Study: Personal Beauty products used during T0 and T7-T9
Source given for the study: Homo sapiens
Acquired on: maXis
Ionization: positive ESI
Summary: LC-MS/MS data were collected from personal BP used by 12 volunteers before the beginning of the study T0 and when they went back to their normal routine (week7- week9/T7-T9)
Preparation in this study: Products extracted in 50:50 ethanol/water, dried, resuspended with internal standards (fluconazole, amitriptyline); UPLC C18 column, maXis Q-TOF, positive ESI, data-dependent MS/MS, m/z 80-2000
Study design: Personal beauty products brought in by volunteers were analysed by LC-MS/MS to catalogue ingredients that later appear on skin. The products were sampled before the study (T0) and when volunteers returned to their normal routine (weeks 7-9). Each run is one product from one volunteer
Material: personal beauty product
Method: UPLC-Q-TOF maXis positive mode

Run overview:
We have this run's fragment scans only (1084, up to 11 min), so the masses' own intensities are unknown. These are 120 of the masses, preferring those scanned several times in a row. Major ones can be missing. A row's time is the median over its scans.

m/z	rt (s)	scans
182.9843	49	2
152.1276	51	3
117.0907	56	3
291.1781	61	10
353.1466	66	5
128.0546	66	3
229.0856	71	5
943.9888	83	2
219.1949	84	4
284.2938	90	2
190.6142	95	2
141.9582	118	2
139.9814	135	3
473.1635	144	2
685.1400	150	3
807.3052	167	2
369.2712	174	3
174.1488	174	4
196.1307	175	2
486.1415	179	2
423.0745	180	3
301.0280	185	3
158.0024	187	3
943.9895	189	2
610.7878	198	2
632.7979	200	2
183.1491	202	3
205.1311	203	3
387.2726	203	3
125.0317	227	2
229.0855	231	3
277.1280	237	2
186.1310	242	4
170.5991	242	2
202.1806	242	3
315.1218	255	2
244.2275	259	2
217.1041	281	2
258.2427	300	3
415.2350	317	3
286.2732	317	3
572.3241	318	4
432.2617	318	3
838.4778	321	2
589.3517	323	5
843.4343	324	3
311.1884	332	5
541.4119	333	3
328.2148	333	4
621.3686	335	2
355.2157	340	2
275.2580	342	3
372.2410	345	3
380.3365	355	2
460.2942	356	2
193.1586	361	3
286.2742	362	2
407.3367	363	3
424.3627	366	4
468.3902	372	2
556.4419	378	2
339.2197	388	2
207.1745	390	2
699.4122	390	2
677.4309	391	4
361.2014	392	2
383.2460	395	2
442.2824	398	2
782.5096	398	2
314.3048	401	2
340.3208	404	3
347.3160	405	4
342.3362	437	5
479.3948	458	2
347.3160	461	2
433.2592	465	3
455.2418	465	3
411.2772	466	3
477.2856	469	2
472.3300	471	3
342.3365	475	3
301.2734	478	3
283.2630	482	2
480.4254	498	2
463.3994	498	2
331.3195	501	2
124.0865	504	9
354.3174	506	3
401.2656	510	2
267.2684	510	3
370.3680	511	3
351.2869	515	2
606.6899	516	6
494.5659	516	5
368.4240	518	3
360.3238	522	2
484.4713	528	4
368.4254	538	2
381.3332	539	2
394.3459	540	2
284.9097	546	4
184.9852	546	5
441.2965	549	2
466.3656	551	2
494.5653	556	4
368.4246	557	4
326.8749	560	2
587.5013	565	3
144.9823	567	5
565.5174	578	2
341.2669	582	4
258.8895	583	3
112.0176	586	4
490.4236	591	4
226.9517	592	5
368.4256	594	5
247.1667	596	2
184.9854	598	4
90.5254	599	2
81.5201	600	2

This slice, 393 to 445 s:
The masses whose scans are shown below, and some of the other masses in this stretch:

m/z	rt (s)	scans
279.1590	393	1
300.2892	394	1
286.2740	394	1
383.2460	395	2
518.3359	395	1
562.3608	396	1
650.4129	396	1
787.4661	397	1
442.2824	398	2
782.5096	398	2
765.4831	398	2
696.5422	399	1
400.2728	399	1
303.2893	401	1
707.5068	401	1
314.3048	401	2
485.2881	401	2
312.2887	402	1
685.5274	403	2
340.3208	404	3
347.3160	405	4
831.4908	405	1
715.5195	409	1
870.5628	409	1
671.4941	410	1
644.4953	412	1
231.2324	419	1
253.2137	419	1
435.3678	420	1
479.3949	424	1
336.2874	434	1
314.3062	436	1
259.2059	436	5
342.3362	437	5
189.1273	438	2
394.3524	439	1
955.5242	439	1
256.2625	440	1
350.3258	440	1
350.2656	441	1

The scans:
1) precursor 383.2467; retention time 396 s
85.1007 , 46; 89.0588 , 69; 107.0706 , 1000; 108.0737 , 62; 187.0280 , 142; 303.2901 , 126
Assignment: [M+H]+ of C18H38O6S; probably 2-(2-tetradecoxyethoxy)ethyl hydrogen sulfate, CCCCCCCCCCCCCCOCCOCCOS(=O)(=O)O or a near isomer. Estimated probability 0.75. Likely class: Organic sulfuric acids and derivatives.

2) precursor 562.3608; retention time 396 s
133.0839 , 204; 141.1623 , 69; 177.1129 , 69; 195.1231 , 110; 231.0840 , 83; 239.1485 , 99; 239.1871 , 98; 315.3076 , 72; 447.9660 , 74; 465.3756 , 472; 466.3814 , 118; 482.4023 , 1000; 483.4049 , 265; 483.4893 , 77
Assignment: Neutral losses: SO3 to 482.4023. By mass alone: 141.1623 C10H21+.

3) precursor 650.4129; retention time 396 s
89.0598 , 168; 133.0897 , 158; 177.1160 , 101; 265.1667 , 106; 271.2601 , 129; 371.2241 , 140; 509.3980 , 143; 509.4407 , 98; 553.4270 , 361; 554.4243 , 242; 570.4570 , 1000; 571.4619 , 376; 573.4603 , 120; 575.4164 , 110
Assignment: Neutral losses: SO3 to 570.4570. By mass alone: 89.0598 C4H9O2+. Possible markers: 89.0598 (polyethylene glycol unit).

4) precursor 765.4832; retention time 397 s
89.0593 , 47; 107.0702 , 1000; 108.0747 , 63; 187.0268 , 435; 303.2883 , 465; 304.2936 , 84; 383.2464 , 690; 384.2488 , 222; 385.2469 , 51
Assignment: Elutes with scan 1, and the two masses fit one molecule, C18H38O6S, as [M+H]+ there and [2M+H]+ here. So this ion is probably C36H77O12S2+.

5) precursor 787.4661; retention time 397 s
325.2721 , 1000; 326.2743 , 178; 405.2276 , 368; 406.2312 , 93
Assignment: Elutes with scan 1, and together they fit one molecule, C18H38O6S, as [M+H]+ there and [2M+Na]+ here. The ion is then C36H76NaO12S2+.

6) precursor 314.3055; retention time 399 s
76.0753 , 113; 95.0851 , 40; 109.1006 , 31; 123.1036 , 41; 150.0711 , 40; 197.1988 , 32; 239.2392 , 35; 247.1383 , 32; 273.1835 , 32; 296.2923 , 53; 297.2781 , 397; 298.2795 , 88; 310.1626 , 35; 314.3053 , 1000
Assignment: Peaks explained: 297.2781 C19H37O2+, 76.0753 C3H10NO+. Ion C19H40NO2+, likely [M+H]+ of C19H39NO2; structure open. Estimated probability 0.92.

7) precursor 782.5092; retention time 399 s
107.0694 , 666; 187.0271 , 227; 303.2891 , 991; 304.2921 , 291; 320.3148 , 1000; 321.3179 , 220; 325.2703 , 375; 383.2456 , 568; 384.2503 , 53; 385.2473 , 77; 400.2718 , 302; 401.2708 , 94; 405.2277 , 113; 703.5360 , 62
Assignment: Elutes with scan 1, and together they fit one molecule, C18H38O6S, as [M+H]+ there and [2M+NH4]+ here. So this ion is probably C36H80NO12S2+.

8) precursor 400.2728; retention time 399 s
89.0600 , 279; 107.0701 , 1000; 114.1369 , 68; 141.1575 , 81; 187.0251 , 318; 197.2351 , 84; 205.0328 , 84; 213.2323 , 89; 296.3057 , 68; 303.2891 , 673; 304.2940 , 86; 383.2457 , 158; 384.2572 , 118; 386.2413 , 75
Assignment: Appears at about the same time as scan 1, and together they fit one molecule, C18H38O6S, as [M+H]+ there and [M+NH4]+ here. That would make the ion C18H42NO6S+.
Ranked candidates for C18H38O6S [M+NH4]+: 2-(2-tetradecoxyethoxy)ethyl hydrogen sulfate, CCCCCCCCCCCCCCOCCOCCOS(=O)(=O)O (0.37); something else (0.63)

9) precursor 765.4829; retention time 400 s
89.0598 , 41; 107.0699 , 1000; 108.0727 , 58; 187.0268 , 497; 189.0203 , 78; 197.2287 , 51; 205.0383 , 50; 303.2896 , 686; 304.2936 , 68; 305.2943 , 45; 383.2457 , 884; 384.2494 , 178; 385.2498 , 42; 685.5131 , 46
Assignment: Elutes with scan 1, and the two masses fit one molecule, C18H38O6S, as [M+H]+ there and [2M+H]+ here. So this ion is probably C36H77O12S2+.

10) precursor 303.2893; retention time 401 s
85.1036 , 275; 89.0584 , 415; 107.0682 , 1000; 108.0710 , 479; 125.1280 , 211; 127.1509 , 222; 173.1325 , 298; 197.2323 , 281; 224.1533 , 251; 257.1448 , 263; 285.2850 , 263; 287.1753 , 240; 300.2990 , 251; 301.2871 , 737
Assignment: The ion is C18H39O3+. A better scan would help confirm this. Some main peaks are unassigned, so the spectrum may be mixed.

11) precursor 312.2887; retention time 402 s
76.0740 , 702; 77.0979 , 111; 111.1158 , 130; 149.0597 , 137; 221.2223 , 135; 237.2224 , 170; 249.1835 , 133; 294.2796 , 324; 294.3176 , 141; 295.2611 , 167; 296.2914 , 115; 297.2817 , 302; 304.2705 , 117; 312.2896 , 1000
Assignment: Ion formula probably C19H38NO2+. A better scan would help confirm this.

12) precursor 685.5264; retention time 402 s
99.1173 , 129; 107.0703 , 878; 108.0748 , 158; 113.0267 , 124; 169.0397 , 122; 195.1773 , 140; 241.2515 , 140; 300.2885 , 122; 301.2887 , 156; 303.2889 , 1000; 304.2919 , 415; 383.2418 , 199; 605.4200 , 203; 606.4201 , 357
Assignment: By mass alone: 107.0703 C4H11O3+, 99.1173 C7H15+.

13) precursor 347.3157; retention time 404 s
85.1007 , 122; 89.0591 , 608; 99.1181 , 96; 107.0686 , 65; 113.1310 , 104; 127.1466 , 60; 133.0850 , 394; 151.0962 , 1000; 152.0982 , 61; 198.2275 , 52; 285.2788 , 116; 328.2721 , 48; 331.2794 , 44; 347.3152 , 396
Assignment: Assigned ions: 285.2788 C18H37O2+, 151.0962 C6H15O4+, 127.1466 C9H19+, 113.1310 C8H17+, 99.1181 C7H15+, 85.1007 C6H13+. The ion is C20H43O4+. Estimated probability 1.00. Likely class: Organooxygen compounds.

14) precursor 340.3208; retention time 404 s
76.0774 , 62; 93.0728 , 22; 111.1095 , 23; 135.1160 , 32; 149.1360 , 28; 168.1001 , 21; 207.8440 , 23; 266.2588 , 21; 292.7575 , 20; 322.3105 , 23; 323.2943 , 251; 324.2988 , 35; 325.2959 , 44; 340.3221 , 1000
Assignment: Assigned product ions: 323.2943 C21H39O2+, 322.3105 C21H40NO+, 135.1160 C10H15+. The ion is C21H42NO2+. Estimated probability 0.91.

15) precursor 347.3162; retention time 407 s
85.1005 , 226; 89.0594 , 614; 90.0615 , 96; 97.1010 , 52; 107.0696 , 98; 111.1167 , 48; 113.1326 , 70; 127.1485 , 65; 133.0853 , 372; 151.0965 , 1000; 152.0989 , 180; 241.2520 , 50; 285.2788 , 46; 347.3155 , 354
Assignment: Peaks explained: 151.0965 C6H15O4+, 113.1326 C8H17+, 107.0696 C4H11O3+, 85.1005 C6H13+. The ion is C20H43O4+. Estimated probability 1.00. Likely class: Organooxygen compounds.

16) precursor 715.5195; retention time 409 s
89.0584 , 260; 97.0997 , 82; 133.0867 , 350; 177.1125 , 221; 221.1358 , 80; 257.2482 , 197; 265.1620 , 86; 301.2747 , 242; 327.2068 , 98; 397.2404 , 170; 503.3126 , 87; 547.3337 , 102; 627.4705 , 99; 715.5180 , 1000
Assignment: Ion C36H75O13+, likely [M+H]+ of C36H74O13; structure open. Estimated probability 0.90. Likely class: Organooxygen compounds.

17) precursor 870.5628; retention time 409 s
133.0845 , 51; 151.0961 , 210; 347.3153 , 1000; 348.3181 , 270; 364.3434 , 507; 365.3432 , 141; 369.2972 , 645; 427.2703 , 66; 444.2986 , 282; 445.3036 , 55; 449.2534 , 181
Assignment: Ion C40H88NO14S2+, likely [2M+NH4]+ of C20H42O7S; structure open. Estimated probability 0.82. Likely class: Organic sulfuric acids and derivatives. This ion alone may not settle the call.

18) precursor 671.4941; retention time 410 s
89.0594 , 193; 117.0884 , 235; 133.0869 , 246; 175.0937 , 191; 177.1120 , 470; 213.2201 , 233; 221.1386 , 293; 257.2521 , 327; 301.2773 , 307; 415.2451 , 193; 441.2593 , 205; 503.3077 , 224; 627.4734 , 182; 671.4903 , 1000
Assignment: [M+H]+ of C34H70O12; a weak lead is CCCCCCCCCCCCOCCOCCOCCOCCOCCOCCOCCOCCOCCOCCOCCO or something close to it.

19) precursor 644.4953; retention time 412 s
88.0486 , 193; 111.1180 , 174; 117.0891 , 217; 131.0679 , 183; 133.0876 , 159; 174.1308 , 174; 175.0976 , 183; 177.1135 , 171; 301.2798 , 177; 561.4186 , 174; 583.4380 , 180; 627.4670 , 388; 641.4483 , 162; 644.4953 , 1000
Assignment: Ion formula probably C32H70NO11+. A better scan would help confirm this.

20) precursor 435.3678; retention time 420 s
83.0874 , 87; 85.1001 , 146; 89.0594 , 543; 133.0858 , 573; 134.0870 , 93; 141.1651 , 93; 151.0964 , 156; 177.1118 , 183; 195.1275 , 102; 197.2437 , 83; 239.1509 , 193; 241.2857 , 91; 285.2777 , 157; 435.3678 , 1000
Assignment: [M+H]+ of C24H50O6; a weak lead is CCCCCCCCCCCCCCOCCOCCOCCOCCOCCO or something close to it. Estimated probability 0.51. Likely class: Organooxygen compounds.
Ranked candidates for C24H50O6 [M+H]+: CCCCCCCCCCCCCCOCCOCCOCCOCCOCCO (0.37); something else (0.63)

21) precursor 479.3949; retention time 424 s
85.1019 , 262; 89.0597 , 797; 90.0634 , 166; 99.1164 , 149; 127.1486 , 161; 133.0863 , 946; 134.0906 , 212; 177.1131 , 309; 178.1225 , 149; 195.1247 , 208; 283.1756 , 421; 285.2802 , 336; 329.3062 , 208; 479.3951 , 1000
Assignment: Assigned product ions: 329.3062 C20H41O3+, 285.2802 C18H37O2+, 283.1756 C12H27O7+, 127.1486 C9H19+, 99.1164 C7H15+, 85.1019 C6H13+. [M+H]+ of C26H54O7; a weak lead is 3,6,9,12,15,18-Hexaoxadotriacontan-1-ol, CCCCCCCCCCCCCCOCCOCCOCCOCCOCCOCCO or something close to it. Estimated probability 0.50.
Ranked candidates for C26H54O7 [M+H]+: 3,6,9,12,15,18-Hexaoxadotriacontan-1-ol, CCCCCCCCCCCCCCOCCOCCOCCOCCOCCOCCO (0.39); something else (0.61)

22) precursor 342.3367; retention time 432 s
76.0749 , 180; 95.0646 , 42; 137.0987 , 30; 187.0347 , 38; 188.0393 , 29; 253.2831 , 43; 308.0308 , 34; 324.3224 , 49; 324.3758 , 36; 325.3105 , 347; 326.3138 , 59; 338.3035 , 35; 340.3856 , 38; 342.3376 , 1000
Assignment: Fragment formulas: 325.3105 C21H41O2+, 76.0749 C3H10NO+. Ion C21H44NO2+, likely [M+H]+ of C21H43NO2; structure open. Estimated probability 0.77.

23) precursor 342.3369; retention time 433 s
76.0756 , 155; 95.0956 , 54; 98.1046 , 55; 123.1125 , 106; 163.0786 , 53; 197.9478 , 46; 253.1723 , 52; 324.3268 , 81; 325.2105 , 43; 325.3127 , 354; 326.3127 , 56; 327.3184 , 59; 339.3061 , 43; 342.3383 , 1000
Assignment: Ion formula probably C21H44NO2+.

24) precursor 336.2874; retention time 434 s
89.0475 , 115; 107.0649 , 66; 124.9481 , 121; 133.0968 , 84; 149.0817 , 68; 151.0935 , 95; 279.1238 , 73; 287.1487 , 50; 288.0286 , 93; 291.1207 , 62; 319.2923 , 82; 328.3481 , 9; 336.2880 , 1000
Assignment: The ion is C19H39NNaO2+. This ion alone may not settle the call.

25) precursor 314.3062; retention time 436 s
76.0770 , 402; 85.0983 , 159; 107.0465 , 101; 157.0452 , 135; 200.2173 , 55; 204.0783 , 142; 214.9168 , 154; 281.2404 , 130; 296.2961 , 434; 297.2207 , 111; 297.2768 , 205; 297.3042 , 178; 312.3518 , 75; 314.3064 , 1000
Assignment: Ion C19H40NO2+, likely [M+H]+ of C19H39NO2; structure open. Estimated probability 0.98.
Ranked candidates for C19H39NO2 [M+H]+: R-Palmitoyl-(2-methyl) Ethanolamide, CCCCCCCCCCCCCCCC(=O)NCC(C)O (0.42); something else (0.58)

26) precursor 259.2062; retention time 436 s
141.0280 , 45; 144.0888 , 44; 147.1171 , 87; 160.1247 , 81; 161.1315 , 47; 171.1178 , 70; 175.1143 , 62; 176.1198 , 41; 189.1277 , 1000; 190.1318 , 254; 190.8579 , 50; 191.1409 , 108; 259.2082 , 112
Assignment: Ion C18H27O+, likely [M+H]+ of C18H26O; structure open. A better scan would help confirm this. Estimated probability 0.81.
Ranked candidates for C18H26O [M+H]+: Versalide, CCc1cc2c(cc1C(C)=O)C(C)(C)CCC2(C)C (0.16); traseolide, CC(=O)c1cc2c(cc1C)C(C)(C)C(C)C2C(C)C (0.04); Tonalide, CC(=O)c1cc2c(cc1C)C(C)(C)C(C)CC2(C)C (0.04); CC(=O)c1cc2c(cc1C)C(C)(C)CC(C)C2(C)C (0.03); something else (0.73)

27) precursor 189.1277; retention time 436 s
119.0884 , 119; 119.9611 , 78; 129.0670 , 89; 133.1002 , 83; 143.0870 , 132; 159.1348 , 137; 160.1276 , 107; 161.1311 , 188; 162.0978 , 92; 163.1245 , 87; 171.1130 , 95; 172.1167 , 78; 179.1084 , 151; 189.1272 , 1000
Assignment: Peaks explained: 161.1311 C12H17+, 133.1002 C10H13+. Ion formula probably C13H17O+.

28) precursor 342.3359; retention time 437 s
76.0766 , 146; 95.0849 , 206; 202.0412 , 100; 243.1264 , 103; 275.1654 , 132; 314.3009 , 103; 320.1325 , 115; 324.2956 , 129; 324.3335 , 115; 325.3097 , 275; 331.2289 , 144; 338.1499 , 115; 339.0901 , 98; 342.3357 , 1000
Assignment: Ion formula probably C21H44NO2+.

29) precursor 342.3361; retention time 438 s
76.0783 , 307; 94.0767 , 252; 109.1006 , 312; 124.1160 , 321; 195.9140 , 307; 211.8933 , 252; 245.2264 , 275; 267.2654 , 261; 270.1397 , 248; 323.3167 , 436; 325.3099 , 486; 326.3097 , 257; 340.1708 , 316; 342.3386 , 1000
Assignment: Ion formula probably C21H44NO2+. Some main peaks are unassigned, so the spectrum may be mixed.

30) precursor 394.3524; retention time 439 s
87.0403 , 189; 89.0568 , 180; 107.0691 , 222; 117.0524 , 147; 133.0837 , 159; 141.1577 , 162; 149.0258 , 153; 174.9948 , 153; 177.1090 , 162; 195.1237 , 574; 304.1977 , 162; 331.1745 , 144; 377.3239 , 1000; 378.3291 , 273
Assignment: The ion is C21H48NO5+. A better scan would help confirm this. Some main peaks are unassigned, so the spectrum may be mixed.

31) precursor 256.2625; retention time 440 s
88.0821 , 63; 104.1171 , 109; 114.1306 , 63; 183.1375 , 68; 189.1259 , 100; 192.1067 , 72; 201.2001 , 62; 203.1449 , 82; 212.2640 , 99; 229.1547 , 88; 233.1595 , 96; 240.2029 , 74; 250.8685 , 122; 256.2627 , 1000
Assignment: Unknown.

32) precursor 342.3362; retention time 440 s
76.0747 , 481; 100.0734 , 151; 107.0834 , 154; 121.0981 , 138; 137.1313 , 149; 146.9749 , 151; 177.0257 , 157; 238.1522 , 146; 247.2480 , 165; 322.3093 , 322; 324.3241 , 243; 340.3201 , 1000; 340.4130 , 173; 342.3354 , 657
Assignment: The ion is C21H44NO2+.

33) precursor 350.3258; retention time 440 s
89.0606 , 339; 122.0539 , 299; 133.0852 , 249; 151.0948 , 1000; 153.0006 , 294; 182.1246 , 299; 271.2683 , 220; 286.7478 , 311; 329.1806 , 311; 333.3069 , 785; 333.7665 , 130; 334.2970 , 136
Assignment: Ion formula probably C19H44NO4+. A better scan would help confirm this. Some main peaks are unassigned, so the spectrum may be mixed.

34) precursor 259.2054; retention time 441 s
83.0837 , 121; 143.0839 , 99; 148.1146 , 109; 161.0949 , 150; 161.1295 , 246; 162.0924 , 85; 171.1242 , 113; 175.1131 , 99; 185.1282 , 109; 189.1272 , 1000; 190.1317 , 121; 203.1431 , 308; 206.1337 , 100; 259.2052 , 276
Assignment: Ion C18H27O+, likely [M+H]+ of C18H26O; structure open. Estimated probability 0.78.
Ranked candidates for C18H26O [M+H]+: Versalide, CCc1cc2c(cc1C(C)=O)C(C)(C)CCC2(C)C (0.13); traseolide, CC(=O)c1cc2c(cc1C)C(C)(C)C(C)C2C(C)C (0.06); Tonalide, CC(=O)c1cc2c(cc1C)C(C)(C)C(C)CC2(C)C (0.04); something else (0.77)

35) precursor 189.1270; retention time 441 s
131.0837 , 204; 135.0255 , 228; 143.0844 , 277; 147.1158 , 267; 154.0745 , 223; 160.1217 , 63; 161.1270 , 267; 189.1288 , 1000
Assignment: Ion formula probably C13H17O+.

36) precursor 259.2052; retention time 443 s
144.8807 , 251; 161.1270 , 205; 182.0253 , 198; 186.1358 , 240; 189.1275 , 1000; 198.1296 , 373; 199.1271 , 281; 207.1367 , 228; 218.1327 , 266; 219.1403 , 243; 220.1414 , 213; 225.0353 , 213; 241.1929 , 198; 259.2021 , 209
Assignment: Peaks explained: 241.1929 C18H25+, 189.1275 C13H17O+. Ion formula probably C18H27O+. Some main peaks are unassigned, so the spectrum may be mixed.

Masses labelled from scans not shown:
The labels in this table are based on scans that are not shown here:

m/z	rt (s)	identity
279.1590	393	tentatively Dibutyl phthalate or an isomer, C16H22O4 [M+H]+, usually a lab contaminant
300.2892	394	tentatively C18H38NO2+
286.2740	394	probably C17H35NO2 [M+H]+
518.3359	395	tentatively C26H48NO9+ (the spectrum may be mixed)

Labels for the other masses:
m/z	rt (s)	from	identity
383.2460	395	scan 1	likely 2-(2-tetradecoxyethoxy)ethyl hydrogen sulfate or an isomer, C18H38O6S [M+H]+, usually a lab contaminant
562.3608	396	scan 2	unknown
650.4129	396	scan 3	unknown
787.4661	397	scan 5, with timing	probably [2M+Na]+ of the molecule that gives 383.2460 (C18H38O6S), usually a lab contaminant
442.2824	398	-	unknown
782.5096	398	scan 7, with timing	probably [2M+NH4]+ of the molecule that gives 383.2460 (C18H38O6S), usually a lab contaminant
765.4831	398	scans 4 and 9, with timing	probably [2M+H]+ of the molecule that gives 383.2460 (C18H38O6S), usually a lab contaminant
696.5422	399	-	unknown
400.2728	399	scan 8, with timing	probably [M+NH4]+ of the molecule that gives 383.2460 (C18H38O6S), usually a lab contaminant
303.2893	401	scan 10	probably C18H39O3+ (the spectrum may be mixed)
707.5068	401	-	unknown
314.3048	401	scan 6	probably C19H39NO2 [M+H]+
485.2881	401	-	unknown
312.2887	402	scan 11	tentatively C19H38NO2+
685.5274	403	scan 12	unknown
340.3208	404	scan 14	C21H42NO2+
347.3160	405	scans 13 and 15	C20H43O4+
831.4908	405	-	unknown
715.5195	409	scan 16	probably C36H74O13 [M+H]+
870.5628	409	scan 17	probably C20H42O7S [2M+NH4]+
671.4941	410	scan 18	tentatively CCCCCCCCCCCCOCCOCCOCCOCCOCCOCCOCCOCCOCCOCCOCCO or an isomer, C34H70O12 [M+H]+, usually a lab contaminant
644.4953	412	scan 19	tentatively C32H70NO11+
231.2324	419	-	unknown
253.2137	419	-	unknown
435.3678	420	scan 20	tentatively CCCCCCCCCCCCCCOCCOCCOCCOCCOCCO or an isomer, C24H50O6 [M+H]+, usually a lab contaminant
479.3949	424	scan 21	tentatively 3,6,9,12,15,18-Hexaoxadotriacontan-1-ol or an isomer, C26H54O7 [M+H]+, usually a lab contaminant
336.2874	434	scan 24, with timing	probably [M+Na]+ of the molecule that gives 314.3062 (C19H39NO2)
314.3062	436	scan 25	probably C19H39NO2 [M+H]+
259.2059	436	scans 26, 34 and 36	probably C18H26O [M+H]+
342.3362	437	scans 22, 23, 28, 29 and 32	probably C21H43NO2 [M+H]+
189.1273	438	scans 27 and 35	tentatively C13H17O+
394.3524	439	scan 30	probably C21H48NO5+ (the spectrum may be mixed)
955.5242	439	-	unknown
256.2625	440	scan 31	unknown
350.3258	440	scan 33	tentatively C19H44NO4+ (the spectrum may be mixed)
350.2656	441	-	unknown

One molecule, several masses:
- At 395 s, 5 masses probably come from one molecule, likely 2-(2-tetradecoxyethoxy)ethyl hydrogen sulfate or an isomer (C18H38O6S), usually a lab contaminant: 383.2460 [M+H]+, 400.2728 [M+NH4]+, 765.4831 [2M+H]+, 787.4661 [2M+Na]+ and 782.5096 [2M+NH4]+.
- At 436 s, 2 masses probably come from one molecule, C19H39NO2: 314.3062 [M+H]+ and 336.2874 [M+Na]+.